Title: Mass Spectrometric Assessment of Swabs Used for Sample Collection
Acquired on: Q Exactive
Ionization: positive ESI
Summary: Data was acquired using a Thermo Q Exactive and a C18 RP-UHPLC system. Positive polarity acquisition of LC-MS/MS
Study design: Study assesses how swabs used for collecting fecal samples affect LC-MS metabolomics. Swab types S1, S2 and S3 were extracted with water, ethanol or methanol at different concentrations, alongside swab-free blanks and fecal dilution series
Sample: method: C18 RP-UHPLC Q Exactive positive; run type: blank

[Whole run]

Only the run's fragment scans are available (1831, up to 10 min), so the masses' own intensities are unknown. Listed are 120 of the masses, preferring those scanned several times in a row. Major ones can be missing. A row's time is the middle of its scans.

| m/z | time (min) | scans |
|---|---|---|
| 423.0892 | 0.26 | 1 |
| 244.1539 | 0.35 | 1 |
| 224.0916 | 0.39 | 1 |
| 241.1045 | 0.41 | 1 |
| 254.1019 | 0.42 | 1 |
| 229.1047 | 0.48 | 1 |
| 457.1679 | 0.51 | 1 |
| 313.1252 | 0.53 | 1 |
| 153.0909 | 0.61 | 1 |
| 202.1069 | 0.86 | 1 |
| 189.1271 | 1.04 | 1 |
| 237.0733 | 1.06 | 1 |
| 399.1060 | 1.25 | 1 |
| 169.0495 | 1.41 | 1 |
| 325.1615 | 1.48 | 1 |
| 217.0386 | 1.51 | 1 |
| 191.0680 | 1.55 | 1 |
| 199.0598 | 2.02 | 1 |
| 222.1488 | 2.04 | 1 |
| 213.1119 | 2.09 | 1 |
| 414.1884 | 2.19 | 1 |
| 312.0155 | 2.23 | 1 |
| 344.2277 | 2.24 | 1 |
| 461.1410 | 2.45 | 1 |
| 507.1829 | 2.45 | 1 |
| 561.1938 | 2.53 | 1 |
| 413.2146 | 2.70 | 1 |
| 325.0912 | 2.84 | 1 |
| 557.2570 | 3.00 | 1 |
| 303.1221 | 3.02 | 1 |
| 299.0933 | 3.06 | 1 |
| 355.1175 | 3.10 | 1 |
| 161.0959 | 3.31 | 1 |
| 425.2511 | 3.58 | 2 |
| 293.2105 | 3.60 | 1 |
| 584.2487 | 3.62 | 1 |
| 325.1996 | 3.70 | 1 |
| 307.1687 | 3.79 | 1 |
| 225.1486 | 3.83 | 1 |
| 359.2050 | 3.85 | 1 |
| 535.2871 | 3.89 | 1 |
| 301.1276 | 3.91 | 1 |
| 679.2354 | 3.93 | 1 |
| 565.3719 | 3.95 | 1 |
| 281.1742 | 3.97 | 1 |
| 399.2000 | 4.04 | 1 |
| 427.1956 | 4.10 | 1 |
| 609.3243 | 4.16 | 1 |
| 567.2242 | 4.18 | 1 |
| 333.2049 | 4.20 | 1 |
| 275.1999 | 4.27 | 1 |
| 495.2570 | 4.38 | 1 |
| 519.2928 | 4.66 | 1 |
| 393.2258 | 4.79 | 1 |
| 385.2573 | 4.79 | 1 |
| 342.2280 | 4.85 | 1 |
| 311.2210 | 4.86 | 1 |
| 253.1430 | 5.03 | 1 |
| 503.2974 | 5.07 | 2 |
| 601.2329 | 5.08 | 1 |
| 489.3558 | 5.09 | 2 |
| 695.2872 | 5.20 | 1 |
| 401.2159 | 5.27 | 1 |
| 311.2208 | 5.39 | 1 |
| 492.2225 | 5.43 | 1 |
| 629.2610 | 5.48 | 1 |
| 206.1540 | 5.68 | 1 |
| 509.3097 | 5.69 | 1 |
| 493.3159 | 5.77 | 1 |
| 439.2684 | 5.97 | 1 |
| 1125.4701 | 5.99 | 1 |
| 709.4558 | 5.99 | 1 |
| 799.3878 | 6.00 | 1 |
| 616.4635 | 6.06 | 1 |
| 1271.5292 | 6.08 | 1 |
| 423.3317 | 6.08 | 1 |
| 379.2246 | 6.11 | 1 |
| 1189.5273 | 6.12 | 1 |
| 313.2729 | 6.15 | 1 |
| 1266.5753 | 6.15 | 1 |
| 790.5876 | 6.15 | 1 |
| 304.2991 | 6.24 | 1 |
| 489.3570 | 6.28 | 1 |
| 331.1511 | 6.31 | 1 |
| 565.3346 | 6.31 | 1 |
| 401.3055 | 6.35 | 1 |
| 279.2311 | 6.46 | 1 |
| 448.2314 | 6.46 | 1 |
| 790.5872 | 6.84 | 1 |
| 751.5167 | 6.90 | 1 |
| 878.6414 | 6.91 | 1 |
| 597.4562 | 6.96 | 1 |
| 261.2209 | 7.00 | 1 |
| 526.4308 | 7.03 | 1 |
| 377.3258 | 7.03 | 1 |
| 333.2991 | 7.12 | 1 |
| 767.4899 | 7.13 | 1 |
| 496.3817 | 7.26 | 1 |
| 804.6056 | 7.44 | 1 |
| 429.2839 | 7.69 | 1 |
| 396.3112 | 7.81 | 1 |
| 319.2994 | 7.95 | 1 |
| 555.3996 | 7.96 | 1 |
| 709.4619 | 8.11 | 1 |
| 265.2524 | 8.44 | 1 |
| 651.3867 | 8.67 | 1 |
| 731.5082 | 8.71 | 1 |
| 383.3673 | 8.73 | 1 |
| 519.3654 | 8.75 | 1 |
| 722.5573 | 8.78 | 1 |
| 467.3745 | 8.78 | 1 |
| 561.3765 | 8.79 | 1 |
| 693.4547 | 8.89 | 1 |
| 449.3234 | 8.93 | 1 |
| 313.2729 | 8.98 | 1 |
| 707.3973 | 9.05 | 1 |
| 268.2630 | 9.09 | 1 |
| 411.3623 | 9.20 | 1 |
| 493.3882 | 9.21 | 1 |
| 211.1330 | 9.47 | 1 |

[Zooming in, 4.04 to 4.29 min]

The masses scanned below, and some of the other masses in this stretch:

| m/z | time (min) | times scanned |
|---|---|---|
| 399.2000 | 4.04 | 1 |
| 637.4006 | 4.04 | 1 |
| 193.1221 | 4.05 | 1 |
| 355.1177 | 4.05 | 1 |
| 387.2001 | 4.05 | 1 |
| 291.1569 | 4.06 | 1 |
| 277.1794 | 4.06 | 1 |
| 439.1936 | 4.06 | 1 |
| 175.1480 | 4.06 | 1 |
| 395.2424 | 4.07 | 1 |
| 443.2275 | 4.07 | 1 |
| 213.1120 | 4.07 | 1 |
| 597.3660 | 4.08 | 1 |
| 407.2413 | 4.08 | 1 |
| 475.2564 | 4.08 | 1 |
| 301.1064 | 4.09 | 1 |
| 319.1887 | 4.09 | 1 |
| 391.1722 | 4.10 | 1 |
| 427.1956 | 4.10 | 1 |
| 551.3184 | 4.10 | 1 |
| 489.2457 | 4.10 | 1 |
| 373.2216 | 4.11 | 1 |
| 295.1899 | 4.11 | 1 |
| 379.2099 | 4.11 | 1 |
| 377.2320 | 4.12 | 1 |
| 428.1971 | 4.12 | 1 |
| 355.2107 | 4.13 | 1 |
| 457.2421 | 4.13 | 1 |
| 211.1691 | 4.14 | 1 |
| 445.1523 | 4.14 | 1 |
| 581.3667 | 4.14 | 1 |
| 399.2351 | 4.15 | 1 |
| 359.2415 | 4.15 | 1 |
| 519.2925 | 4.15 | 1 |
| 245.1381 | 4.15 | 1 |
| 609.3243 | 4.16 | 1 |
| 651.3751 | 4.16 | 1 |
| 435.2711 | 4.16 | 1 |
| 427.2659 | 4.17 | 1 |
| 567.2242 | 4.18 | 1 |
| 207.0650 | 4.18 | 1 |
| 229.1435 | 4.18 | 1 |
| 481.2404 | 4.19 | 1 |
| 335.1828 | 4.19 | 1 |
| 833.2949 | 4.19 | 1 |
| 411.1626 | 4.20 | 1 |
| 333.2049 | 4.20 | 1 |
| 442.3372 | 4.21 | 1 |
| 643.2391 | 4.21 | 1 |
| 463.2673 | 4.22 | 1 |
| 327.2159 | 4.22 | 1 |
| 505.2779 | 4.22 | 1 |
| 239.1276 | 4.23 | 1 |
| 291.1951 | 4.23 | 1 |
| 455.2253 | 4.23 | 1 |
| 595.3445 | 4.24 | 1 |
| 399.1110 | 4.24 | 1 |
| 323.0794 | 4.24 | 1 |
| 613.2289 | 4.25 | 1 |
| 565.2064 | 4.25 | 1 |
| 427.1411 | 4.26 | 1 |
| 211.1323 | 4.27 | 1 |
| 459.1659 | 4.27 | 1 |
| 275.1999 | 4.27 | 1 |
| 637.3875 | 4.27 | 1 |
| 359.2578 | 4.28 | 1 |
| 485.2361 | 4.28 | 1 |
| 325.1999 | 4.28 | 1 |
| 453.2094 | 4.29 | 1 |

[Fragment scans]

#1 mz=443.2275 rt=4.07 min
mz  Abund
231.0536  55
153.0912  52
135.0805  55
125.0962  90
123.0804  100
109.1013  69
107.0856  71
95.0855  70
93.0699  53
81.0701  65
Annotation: Candidate ion formulas, none certain: C22H35O9+, score 0.84. If right, neutral C22H34O9, [M+H]+. If C22H35O9+: peaks explained: 153.0912 C9H13O2+, 135.0805 C9H11O+, 109.1013 C8H13+, 107.0856 C8H11+, 95.0855 C7H11+, 93.0699 C7H9+, 81.0701 C6H9+. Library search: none. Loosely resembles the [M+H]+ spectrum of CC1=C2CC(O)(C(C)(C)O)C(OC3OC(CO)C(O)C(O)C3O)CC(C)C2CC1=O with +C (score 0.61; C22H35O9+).

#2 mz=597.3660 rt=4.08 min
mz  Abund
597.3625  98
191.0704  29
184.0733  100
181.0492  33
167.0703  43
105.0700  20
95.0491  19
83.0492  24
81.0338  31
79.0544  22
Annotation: Fragments with one fitting formula: 105.0700 C8H9+, 95.0491 C6H7O+, 83.0492 C5H7O+, 81.0338 C5H5O+, 79.0544 C6H7+. Formula: undetermined. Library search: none.

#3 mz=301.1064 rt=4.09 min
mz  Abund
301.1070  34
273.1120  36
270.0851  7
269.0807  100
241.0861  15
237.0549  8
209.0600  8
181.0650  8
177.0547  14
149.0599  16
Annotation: Ion formula C17H17O5+; adduct and structure open. (p = 1.00).
Annotated peaks: m/z 301.1070 precursor; m/z 273.1120 C16H17O4+ (CO lost); m/z 269.0807 C16H13O4+ (CH4O lost); m/z 241.0861 C15H13O3+ (C2H4O2 lost); m/z 237.0549 C15H9O3+; m/z 209.0600 C14H9O2+ (C3H8O3 lost); m/z 181.0650 C13H9O+ (C4H8O4 lost); m/z 177.0547 C10H9O3+ (C7H8O2 lost); m/z 149.0599 C9H9O2+ (C8H8O3 lost)

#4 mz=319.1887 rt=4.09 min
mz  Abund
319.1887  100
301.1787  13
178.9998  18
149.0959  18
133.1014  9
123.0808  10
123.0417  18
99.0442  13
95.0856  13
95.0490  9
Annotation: Ion formula C19H27O4+; adduct and structure open. (p = 0.93).
Annotated peaks: m/z 319.1887 precursor; m/z 301.1787 C19H25O3+ (H2O lost); m/z 149.0959 C10H13O+ (C9H14O3 lost); m/z 99.0442 C5H7O2+; m/z 95.0856 C7H11+; m/z 95.0490 C6H7O+

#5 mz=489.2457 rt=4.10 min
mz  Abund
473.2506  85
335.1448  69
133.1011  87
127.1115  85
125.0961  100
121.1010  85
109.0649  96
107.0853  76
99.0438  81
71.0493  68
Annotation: Tentative composition C25H38NaO8+. (p = 0.58).
Annotated peaks: m/z 127.1115 C8H15O+; m/z 109.0649 C7H9O+; m/z 107.0853 C8H11+; m/z 99.0438 C5H7O2+; m/z 71.0493 C4H7O+

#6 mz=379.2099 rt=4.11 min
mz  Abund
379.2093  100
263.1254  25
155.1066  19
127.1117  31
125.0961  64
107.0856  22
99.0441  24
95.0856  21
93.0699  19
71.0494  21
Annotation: Fragments with one fitting formula: 155.1066 C9H15O2+, 127.1117 C8H15O+, 107.0856 C8H11+, 99.0441 C5H7O2+, 95.0856 C7H11+, 93.0699 C7H9+, 71.0494 C4H7O+. Formula: undetermined. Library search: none.

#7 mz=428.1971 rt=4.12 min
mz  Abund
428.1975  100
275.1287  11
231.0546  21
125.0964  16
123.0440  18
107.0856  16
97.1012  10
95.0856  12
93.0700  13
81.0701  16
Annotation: Fragments with one fitting formula: 123.0440 C7H7O2+, 107.0856 C8H11+, 97.1012 C7H13+, 95.0856 C7H11+, 93.0700 C7H9+, 81.0701 C6H9+. Candidate ion formulas, none certain: C23H27FN3O4+, score 0.30. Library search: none.

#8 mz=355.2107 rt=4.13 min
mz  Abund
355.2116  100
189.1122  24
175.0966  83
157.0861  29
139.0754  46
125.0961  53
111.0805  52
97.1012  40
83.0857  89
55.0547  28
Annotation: Tentative composition C19H31O6+. (p = 0.88).
Annotated peaks: m/z 355.2116 precursor; m/z 189.1122 C9H17O4+ (C10H14O2 lost); m/z 175.0966 C8H15O4+ (C11H16O2 lost); m/z 157.0861 C8H13O3+ (C11H18O3 lost); m/z 139.0754 C8H11O2+; m/z 111.0805 C7H11O+; m/z 97.1012 C7H13+; m/z 83.0857 C6H11+; m/z 55.0547 C4H7+

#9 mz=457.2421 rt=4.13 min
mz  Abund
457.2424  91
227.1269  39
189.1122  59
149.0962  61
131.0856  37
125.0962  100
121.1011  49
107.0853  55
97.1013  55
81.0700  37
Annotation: Tentative composition C23H37O9+. (p = 0.56).
Annotated peaks: m/z 457.2424 precursor; m/z 227.1269 C12H19O4+; m/z 189.1122 C9H17O4+; m/z 149.0962 C10H13O+; m/z 131.0856 C10H11+; m/z 107.0853 C8H11+; m/z 97.1013 C7H13+; m/z 81.0700 C6H9+

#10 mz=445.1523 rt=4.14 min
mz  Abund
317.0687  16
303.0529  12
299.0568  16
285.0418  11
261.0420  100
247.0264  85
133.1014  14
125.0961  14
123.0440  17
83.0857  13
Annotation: Fragments with one fitting formula: 123.0440 C7H7O2+, 83.0857 C6H11+. Candidate ion formulas, none certain: C20H29O9S+, score 0.29; C23H26ClN2O5+, score 0.22. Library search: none.

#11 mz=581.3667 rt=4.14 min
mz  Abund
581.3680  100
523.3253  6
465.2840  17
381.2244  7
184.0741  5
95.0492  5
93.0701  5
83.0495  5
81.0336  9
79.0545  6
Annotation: Fragments with one fitting formula: 95.0492 C6H7O+, 93.0701 C7H9+, 83.0495 C5H7O+, 81.0336 C5H5O+, 79.0545 C6H7+. Candidate ion formulas, none certain: C30H54NaO9+, score 0.08. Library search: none.

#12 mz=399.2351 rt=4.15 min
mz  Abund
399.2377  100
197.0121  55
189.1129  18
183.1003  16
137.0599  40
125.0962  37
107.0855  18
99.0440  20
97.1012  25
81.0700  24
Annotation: Tentative composition C19H36NaO7+. (p = 0.63).
Annotated peaks: m/z 399.2377 precursor; m/z 189.1129 C9H17O4+; m/z 137.0599 C8H9O2+; m/z 107.0855 C8H11+; m/z 99.0440 C5H7O2+; m/z 97.1012 C7H13+; m/z 81.0700 C6H9+

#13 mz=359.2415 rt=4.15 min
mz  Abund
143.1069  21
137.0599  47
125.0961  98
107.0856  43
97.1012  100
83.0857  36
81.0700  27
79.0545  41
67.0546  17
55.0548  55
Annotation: Best formula C19H34O6 as [M+H]+; not identified further.
Annotated peaks: m/z 143.1069 C8H15O2+; m/z 137.0599 C8H9O2+; m/z 107.0856 C8H11+; m/z 97.1012 C7H13+; m/z 83.0857 C6H11+; m/z 81.0700 C6H9+; m/z 79.0545 C6H7+; m/z 67.0546 C5H7+; m/z 55.0548 C4H7+

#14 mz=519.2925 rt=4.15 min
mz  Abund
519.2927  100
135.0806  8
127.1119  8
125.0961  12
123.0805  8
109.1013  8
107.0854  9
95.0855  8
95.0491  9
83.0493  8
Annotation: C27H44NaO8+; most likely C27H44O8 as [M+Na]+. No structure assigned. (p = 0.74).
Ranked candidates for C27H44O8 [M+Na]+: muristerone a, CC(C)CCC(O)C(C)(O)C1CCC2(O)C3=CC(=O)C4(O)CC(O)C(O)CC4(C)C3C(O)CC12C: 7%; CC(C)(O)CCC(O)C(C)(O)C1CCC2(O)C3=CC(=O)C4(O)CC(O)C(O)CC4(C)C3CCC12C: 6%; Turkesterone, CC(C)(O)CCC(O)C(C)(O)C1CCC2(O)C3=CC(=O)C4CC(O)C(O)CC4(C)C3C(O)CC12C: 6%; none of these: 81%
Annotated peaks: m/z 519.2927 precursor; m/z 135.0806 C9H11O+; m/z 127.1119 C8H15O+; m/z 109.1013 C8H13+; m/z 107.0854 C8H11+; m/z 95.0855 C7H11+; m/z 95.0491 C6H7O+; m/z 83.0493 C5H7O+

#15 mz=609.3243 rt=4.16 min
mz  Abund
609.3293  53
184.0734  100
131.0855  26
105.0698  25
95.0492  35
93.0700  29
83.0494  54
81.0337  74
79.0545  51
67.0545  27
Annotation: Fragments with one fitting formula: 131.0855 C10H11+, 105.0698 C8H9+, 95.0492 C6H7O+, 93.0700 C7H9+, 83.0494 C5H7O+, 81.0337 C5H5O+, 79.0545 C6H7+, 67.0545 C5H7+. Candidate ion formulas, none certain: C32H49O11+, score 0.20. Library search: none. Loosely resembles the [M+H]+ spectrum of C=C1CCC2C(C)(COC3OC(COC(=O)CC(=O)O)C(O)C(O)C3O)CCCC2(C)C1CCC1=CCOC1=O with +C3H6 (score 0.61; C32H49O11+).

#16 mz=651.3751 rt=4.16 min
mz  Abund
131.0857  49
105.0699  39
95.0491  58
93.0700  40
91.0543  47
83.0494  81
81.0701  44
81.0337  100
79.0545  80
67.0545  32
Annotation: Fragments with one fitting formula: 131.0857 C10H11+, 105.0699 C8H9+, 95.0491 C6H7O+, 93.0700 C7H9+, 91.0543 C7H7+, 83.0494 C5H7O+, 81.0701 C6H9+, 81.0337 C5H5O+, 79.0545 C6H7+, 67.0545 C5H7+. Possible markers: 91.0543 (benzyl or tropylium). Candidate ion formulas, none certain: C35H55O11+, score 0.20. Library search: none.

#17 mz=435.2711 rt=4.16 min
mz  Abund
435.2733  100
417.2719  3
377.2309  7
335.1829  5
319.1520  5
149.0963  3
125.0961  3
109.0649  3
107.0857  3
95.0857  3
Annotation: Fragments with one fitting formula: 149.0963 C10H13O+, 109.0649 C7H9O+, 107.0857 C8H11+, 95.0857 C7H11+. Formula: undetermined. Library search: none.

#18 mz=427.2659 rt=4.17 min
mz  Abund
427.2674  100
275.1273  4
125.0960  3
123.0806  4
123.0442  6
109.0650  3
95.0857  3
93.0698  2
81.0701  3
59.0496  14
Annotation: Fragments with one fitting formula: 123.0442 C7H7O2+, 109.0650 C7H9O+, 95.0857 C7H11+, 93.0698 C7H9+, 81.0701 C6H9+, 59.0496 C3H7O+. Formula: undetermined. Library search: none.

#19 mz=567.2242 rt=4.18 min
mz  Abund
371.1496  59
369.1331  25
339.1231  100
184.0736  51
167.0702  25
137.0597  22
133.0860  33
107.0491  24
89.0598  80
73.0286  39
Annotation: Fragments with one fitting formula: 107.0491 C7H7O+, 89.0598 C4H9O2+, 73.0286 C3H5O2+. Possible markers: 89.0598 (polyethylene glycol unit). Formula: undetermined. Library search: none.

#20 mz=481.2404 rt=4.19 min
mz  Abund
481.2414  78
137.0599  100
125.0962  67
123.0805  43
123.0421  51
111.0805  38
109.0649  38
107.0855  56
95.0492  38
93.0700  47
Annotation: Fragments with one fitting formula: 111.0805 C7H11O+, 109.0649 C7H9O+, 107.0855 C8H11+, 95.0492 C6H7O+, 93.0700 C7H9+. Candidate ion formulas, none certain: C23H38NaO9+, score 0.30. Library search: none. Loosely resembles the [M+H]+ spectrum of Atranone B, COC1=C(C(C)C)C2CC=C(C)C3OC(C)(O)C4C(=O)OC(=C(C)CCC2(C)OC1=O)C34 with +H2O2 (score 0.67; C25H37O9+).

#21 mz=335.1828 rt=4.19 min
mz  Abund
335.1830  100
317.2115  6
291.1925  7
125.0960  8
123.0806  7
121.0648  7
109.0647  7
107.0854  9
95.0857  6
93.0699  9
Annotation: Ion formula C17H28NaO5+; adduct and structure open. This ion alone may not settle the call. (p = 0.94).
Annotated peaks: m/z 335.1830 precursor; m/z 291.1925 C16H28NaO3+ (CO2 lost); m/z 121.0648 C8H9O+; m/z 109.0647 C7H9O+; m/z 107.0854 C8H11+; m/z 95.0857 C7H11+; m/z 93.0699 C7H9+

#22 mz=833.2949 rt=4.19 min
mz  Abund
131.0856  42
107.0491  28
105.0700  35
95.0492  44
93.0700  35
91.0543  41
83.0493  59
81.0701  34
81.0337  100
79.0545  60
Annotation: Fragments with one fitting formula: 131.0856 C10H11+, 107.0491 C7H7O+, 105.0700 C8H9+, 95.0492 C6H7O+, 93.0700 C7H9+, 91.0543 C7H7+, 83.0493 C5H7O+, 81.0701 C6H9+, 81.0337 C5H5O+, 79.0545 C6H7+. Possible markers: 91.0543 (benzyl or tropylium). Formula: undetermined. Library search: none.

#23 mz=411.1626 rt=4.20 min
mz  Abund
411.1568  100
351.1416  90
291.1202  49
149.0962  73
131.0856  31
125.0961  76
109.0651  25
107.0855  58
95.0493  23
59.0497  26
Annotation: Losses from the precursor: C2H4O2 to 351.1416. Fragments with one fitting formula: 149.0962 C10H13O+, 131.0856 C10H11+, 109.0651 C7H9O+, 107.0855 C8H11+, 95.0493 C6H7O+, 59.0497 C3H7O+. Candidate ion formulas, none certain: C24H27O4S+, score 0.30; C18H28NaO9+, score 0.28. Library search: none. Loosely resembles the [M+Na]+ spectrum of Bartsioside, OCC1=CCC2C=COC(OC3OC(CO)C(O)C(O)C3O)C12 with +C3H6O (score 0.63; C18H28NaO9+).

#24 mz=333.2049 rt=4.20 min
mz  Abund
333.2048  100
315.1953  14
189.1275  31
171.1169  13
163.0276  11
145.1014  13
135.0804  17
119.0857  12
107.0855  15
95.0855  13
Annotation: Ion formula C20H29O4+; adduct and structure open. (p = 1.00).
Annotated peaks: m/z 333.2048 precursor; m/z 315.1953 C20H27O3+ (H2O lost); m/z 189.1275 C13H17O+ (C7H12O3 lost); m/z 171.1169 C13H15+ (C7H14O4 lost); m/z 145.1014 C11H13+ (C9H16O4 lost); m/z 135.0804 C9H11O+ (C11H18O3 lost); m/z 119.0857 C9H11+; m/z 107.0855 C8H11+; m/z 95.0855 C7H11+

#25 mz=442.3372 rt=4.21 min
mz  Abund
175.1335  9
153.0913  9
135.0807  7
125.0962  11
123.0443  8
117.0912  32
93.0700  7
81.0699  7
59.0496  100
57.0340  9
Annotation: [M+NH4]+ of C21H44O8; best candidate, uncertain: PPG (7), CC(O)COC(C)COC(C)COC(C)COC(C)COC(C)COC(C)CO. (p = 0.69). Likely class: Organooxygen compounds.
Ranked candidates for C21H44O8 [M+NH4]+: PPG (7), CC(O)COC(C)COC(C)COC(C)COC(C)COC(C)COC(C)CO: 69%; CC(O)COCC(C)OCC(C)OCC(C)OCC(C)OCC(C)OCC(C)O: 5%; none of these: 26%
Annotated peaks: m/z 175.1335 C9H19O3+; m/z 153.0913 C9H13O2+; m/z 135.0807 C9H11O+; m/z 123.0443 C7H7O2+; m/z 117.0912 C6H13O2+; m/z 93.0700 C7H9+; m/z 81.0699 C6H9+; m/z 59.0496 C3H7O+; m/z 57.0340 C3H5O+

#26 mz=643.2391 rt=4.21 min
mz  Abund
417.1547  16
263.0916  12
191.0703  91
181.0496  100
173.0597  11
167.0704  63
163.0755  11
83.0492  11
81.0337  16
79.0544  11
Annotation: C33H39O13+; most likely C33H38O13 as [M+H]+. No structure assigned. (p = 0.88). Likely class: Furanoid lignans.
Annotated peaks: m/z 417.1547 C22H25O8+; m/z 263.0916 C14H15O5+; m/z 191.0703 C11H11O3+; m/z 181.0496 C9H9O4+; m/z 173.0597 C11H9O2+; m/z 167.0704 C9H11O3+; m/z 163.0755 C10H11O2+; m/z 83.0492 C5H7O+; m/z 81.0337 C5H5O+; m/z 79.0544 C6H7+

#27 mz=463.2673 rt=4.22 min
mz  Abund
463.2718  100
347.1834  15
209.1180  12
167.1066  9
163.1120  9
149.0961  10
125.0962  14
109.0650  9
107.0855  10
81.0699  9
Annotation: Appears at about the same time as scan 25, and the two masses fit one molecule, C21H44O8, as [M+NH4]+ there and [M+K]+ here. From this scan alone: Fragments with one fitting formula: 163.1120 C11H15O+, 149.0961 C10H13O+, 109.0650 C7H9O+, 107.0855 C8H11+, 81.0699 C6H9+. Formula: undetermined. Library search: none.

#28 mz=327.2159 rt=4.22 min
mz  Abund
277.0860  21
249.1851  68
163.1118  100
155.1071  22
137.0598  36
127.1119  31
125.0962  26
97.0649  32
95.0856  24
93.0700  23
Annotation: C18H31O5+; most likely C18H30O5 as [M+H]+. No structure assigned. (p = 0.88).
Annotated peaks: m/z 249.1851 C16H25O2+ (C2H6O3 lost); m/z 163.1118 C11H15O+ (C7H16O4 lost); m/z 155.1071 C9H15O2+ (C9H16O3 lost); m/z 137.0598 C8H9O2+ (C10H22O3 lost); m/z 127.1119 C8H15O+; m/z 97.0649 C6H9O+; m/z 95.0856 C7H11+; m/z 93.0700 C7H9+

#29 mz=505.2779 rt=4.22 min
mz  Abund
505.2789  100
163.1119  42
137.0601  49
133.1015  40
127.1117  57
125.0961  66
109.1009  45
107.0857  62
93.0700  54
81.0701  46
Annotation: Fragments with one fitting formula: 163.1119 C11H15O+, 137.0601 C8H9O2+, 127.1117 C8H15O+, 109.1009 C8H13+, 107.0857 C8H11+, 93.0700 C7H9+, 81.0701 C6H9+. Candidate ion formulas, none certain: C28H41O8+, score 0.47. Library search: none. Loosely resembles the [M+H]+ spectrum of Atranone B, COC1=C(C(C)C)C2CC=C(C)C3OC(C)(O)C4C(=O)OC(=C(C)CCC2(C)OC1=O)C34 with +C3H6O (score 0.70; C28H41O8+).

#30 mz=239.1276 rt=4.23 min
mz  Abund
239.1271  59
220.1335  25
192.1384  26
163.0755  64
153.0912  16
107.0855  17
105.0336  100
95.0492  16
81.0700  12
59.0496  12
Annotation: C13H19O4+; most likely C13H18O4 as [M+H]+. No structure assigned. (p = 0.92). Likely class: Benzene and substituted derivatives.
Annotated peaks: m/z 239.1271 precursor; m/z 163.0755 C10H11O2+ (C3H8O2 lost); m/z 153.0912 C9H13O2+ (C4H6O2 lost); m/z 107.0855 C8H11+ (C5H8O4 lost); m/z 105.0336 C7H5O+ (C6H14O3 lost); m/z 95.0492 C6H7O+ (C7H12O3 lost); m/z 81.0700 C6H9+ (C7H10O4 lost); m/z 59.0496 C3H7O+ (C10H12O3 lost)

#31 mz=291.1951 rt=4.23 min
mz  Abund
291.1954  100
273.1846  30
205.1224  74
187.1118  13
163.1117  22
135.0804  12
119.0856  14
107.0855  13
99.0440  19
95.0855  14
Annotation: Comes out with scan 28, and the two masses fit one molecule, C18H30O5, as [M+H]+ there and [M+H-2H2O]+ here. That would make the ion C18H27O3+.
Annotated peaks: m/z 291.1954 precursor; m/z 273.1846 C18H25O2+ (H2O lost); m/z 205.1224 C13H17O2+ (C5H10O lost); m/z 187.1118 C13H15O+ (C5H12O2 lost); m/z 163.1117 C11H15O+ (C7H12O2 lost); m/z 135.0804 C9H11O+ (C9H16O2 lost); m/z 119.0856 C9H11+ (C9H16O3 lost); m/z 107.0855 C8H11+ (C10H16O3 lost); m/z 99.0440 C5H7O2+ (C13H20O lost); m/z 95.0855 C7H11+ (C11H16O3 lost)

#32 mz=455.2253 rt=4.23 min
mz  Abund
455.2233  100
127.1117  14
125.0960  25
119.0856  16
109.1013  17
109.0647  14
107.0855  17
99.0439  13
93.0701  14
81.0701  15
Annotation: Tentative composition C21H36NaO9+. This ion alone may not settle the call. (p = 0.58).
Annotated peaks: m/z 455.2233 precursor; m/z 127.1117 C8H15O+; m/z 119.0856 C9H11+; m/z 109.1013 C8H13+; m/z 109.0647 C7H9O+; m/z 107.0855 C8H11+; m/z 99.0439 C5H7O2+; m/z 93.0701 C7H9+; m/z 81.0701 C6H9+

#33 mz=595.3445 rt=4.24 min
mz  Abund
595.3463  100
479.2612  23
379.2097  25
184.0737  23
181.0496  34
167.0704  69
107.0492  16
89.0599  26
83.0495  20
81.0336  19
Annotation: Fragments with one fitting formula: 107.0492 C7H7O+, 89.0599 C4H9O2+, 83.0495 C5H7O+, 81.0336 C5H5O+. Possible markers: 89.0599 (polyethylene glycol unit). Candidate ion formulas, none certain: C30H52NaO10+, score 0.26. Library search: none.

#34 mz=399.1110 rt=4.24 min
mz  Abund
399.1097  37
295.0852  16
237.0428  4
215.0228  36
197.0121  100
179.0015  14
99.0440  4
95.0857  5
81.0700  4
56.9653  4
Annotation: Candidate ion formulas, none certain: C18H23O8S+, score 0.63. If right, neutral C18H22O8S, [M+H]+. If C18H23O8S+: peaks explained: 295.0852 C11H19O7S+, 215.0228 C5H11O7S+, 197.0121 C5H9O6S+, 179.0015 C5H7O5S+, 95.0857 C7H11+, 81.0700 C6H9+. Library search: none.

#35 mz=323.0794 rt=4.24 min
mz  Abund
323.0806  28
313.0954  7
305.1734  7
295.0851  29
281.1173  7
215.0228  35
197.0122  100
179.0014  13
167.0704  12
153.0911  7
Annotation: Reads as metal adduct ion. This scan alone may not settle the call. (p = 0.69)

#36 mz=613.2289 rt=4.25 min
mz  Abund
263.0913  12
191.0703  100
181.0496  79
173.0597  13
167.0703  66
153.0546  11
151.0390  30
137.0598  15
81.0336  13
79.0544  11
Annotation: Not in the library, but it fragments like HDPP-syringaresinol (COc1cc(C(=O)C(CO)Oc2c(OC)cc(C3OCC4C(c5cc(OC)c(O)c(OC)c5)OCC34)cc2OC)cc(OC)c1O) offset by -30.0106 = -CH2O. (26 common, 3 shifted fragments) So [M+H]+ of C32H36O12. The formula is firmer than the structure.
Annotated peaks: m/z 263.0913 C14H15O5+; m/z 191.0703 C11H11O3+; m/z 181.0496 C9H9O4+; m/z 173.0597 C11H9O2+; m/z 167.0703 C9H11O3+; m/z 153.0546 C8H9O3+; m/z 151.0390 C8H7O3+; m/z 137.0598 C8H9O2+; m/z 81.0336 C5H5O+

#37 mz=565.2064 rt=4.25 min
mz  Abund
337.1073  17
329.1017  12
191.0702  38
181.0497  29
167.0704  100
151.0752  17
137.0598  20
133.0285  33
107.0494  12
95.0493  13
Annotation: Ion formula C31H33O10+; adduct and structure open. (p = 0.93).
Annotated peaks: m/z 337.1073 C20H17O5+; m/z 329.1017 C18H17O6+; m/z 191.0702 C11H11O3+; m/z 181.0497 C9H9O4+; m/z 167.0704 C9H11O3+; m/z 151.0752 C9H11O2+; m/z 137.0598 C8H9O2+; m/z 133.0285 C8H5O2+; m/z 107.0494 C7H7O+; m/z 95.0493 C6H7O+

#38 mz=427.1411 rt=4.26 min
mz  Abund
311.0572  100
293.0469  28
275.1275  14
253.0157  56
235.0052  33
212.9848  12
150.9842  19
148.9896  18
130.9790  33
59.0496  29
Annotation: Fragments with one fitting formula: 59.0496 C3H7O+. Formula: undetermined. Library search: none.

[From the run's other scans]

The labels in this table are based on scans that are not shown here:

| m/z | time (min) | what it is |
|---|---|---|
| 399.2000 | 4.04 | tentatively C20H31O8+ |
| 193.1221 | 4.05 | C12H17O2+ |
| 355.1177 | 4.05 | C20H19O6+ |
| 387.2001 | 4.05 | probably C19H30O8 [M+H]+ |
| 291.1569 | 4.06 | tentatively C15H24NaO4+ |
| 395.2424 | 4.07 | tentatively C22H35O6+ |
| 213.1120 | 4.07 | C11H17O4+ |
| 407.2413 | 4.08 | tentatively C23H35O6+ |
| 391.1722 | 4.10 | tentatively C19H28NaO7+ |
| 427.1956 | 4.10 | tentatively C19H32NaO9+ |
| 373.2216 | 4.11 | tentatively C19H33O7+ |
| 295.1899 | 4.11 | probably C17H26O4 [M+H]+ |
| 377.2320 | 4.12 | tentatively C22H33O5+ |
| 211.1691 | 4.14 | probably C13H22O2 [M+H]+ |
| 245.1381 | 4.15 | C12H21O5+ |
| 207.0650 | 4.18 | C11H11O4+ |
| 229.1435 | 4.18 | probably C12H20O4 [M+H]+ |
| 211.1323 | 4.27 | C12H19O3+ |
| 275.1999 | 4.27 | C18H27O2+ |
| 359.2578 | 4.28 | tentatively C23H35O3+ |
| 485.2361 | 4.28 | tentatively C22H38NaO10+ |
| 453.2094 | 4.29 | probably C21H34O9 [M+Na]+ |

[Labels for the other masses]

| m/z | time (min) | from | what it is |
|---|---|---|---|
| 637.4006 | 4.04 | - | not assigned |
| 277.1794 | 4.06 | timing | probably [M+H-H2O]+ of the molecule that gives 295.1899 (C17H26O4) |
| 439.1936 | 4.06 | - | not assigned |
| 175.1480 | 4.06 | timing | probably [M+H-2H2O]+ of the molecule that gives 211.1691 (C13H22O2) |
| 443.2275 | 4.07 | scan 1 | not assigned |
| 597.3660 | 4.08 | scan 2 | not assigned |
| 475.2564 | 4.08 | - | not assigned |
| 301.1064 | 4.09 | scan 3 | C17H17O5+ |
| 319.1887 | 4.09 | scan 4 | C19H27O4+ |
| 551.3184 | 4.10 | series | probably a PEG-type polymer or detergent, one of a series with steps of C2H4O |
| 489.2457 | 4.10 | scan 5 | tentatively C25H38NaO8+ |
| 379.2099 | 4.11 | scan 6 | not assigned |
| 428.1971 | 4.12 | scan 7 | not assigned |
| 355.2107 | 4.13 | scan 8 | tentatively C19H31O6+ |
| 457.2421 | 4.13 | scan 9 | tentatively C23H37O9+ |
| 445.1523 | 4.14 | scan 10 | not assigned |
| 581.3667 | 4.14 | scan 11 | not assigned |
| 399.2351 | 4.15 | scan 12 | tentatively C19H36NaO7+ |
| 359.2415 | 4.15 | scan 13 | probably C19H34O6 [M+H]+ |
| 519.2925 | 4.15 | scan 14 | probably C27H44O8 [M+Na]+ |
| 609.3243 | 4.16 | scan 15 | not assigned |
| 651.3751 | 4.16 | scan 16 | not assigned |
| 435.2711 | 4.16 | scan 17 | not assigned |
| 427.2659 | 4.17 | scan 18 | not assigned |
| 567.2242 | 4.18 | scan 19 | not assigned |
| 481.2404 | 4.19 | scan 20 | not assigned |
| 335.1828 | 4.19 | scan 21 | probably C17H28NaO5+ |
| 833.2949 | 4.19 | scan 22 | not assigned |
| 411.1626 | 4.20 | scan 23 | not assigned |
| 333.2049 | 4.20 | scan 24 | C20H29O4+ |
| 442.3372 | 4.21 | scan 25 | tentatively PPG (7), C21H44O8 [M+NH4]+, usually a lab contaminant |
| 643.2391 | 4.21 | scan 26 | probably C33H38O13 [M+H]+ |
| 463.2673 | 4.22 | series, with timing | probably [M+K]+ of the molecule that gives 442.3372 (tentatively PPG (7)), usually a lab contaminant |
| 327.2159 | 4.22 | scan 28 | probably C18H30O5 [M+H]+ |
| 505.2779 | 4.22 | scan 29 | not assigned |
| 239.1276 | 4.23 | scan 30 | probably C13H18O4 [M+H]+ |
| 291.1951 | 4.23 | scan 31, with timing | probably [M+H-2H2O]+ of the molecule that gives 327.2159 (C18H30O5) |
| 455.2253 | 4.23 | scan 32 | tentatively C21H36NaO9+ |
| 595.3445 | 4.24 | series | probably a PEG-type polymer or detergent, one of a series with steps of C2H4O |
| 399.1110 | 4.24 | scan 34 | not assigned |
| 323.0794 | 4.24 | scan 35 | probably a metal adduct ion |
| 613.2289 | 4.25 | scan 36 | probably C32H36O12 [M+H]+ |
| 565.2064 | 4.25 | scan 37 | C31H33O10+ |
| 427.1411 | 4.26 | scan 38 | not assigned |
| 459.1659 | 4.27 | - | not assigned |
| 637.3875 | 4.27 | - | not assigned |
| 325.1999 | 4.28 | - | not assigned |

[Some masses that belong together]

- At 4.11 min, 2 masses probably come from one molecule, C17H26O4: 295.1899 [M+H]+ and 277.1794 [M+H-H2O]+.
- At 4.14 min, 2 masses probably come from one molecule, C13H22O2: 211.1691 [M+H]+ and 175.1480 [M+H-2H2O]+.
- At 4.21 min, 2 masses probably come from one molecule, tentatively PPG (7) (C21H44O8), usually a lab contaminant: 442.3372 [M+NH4]+ and 463.2673 [M+K]+.
- At 4.22 min, 2 masses probably come from one molecule, C18H30O5: 327.2159 [M+H]+ and 291.1951 [M+H-2H2O]+.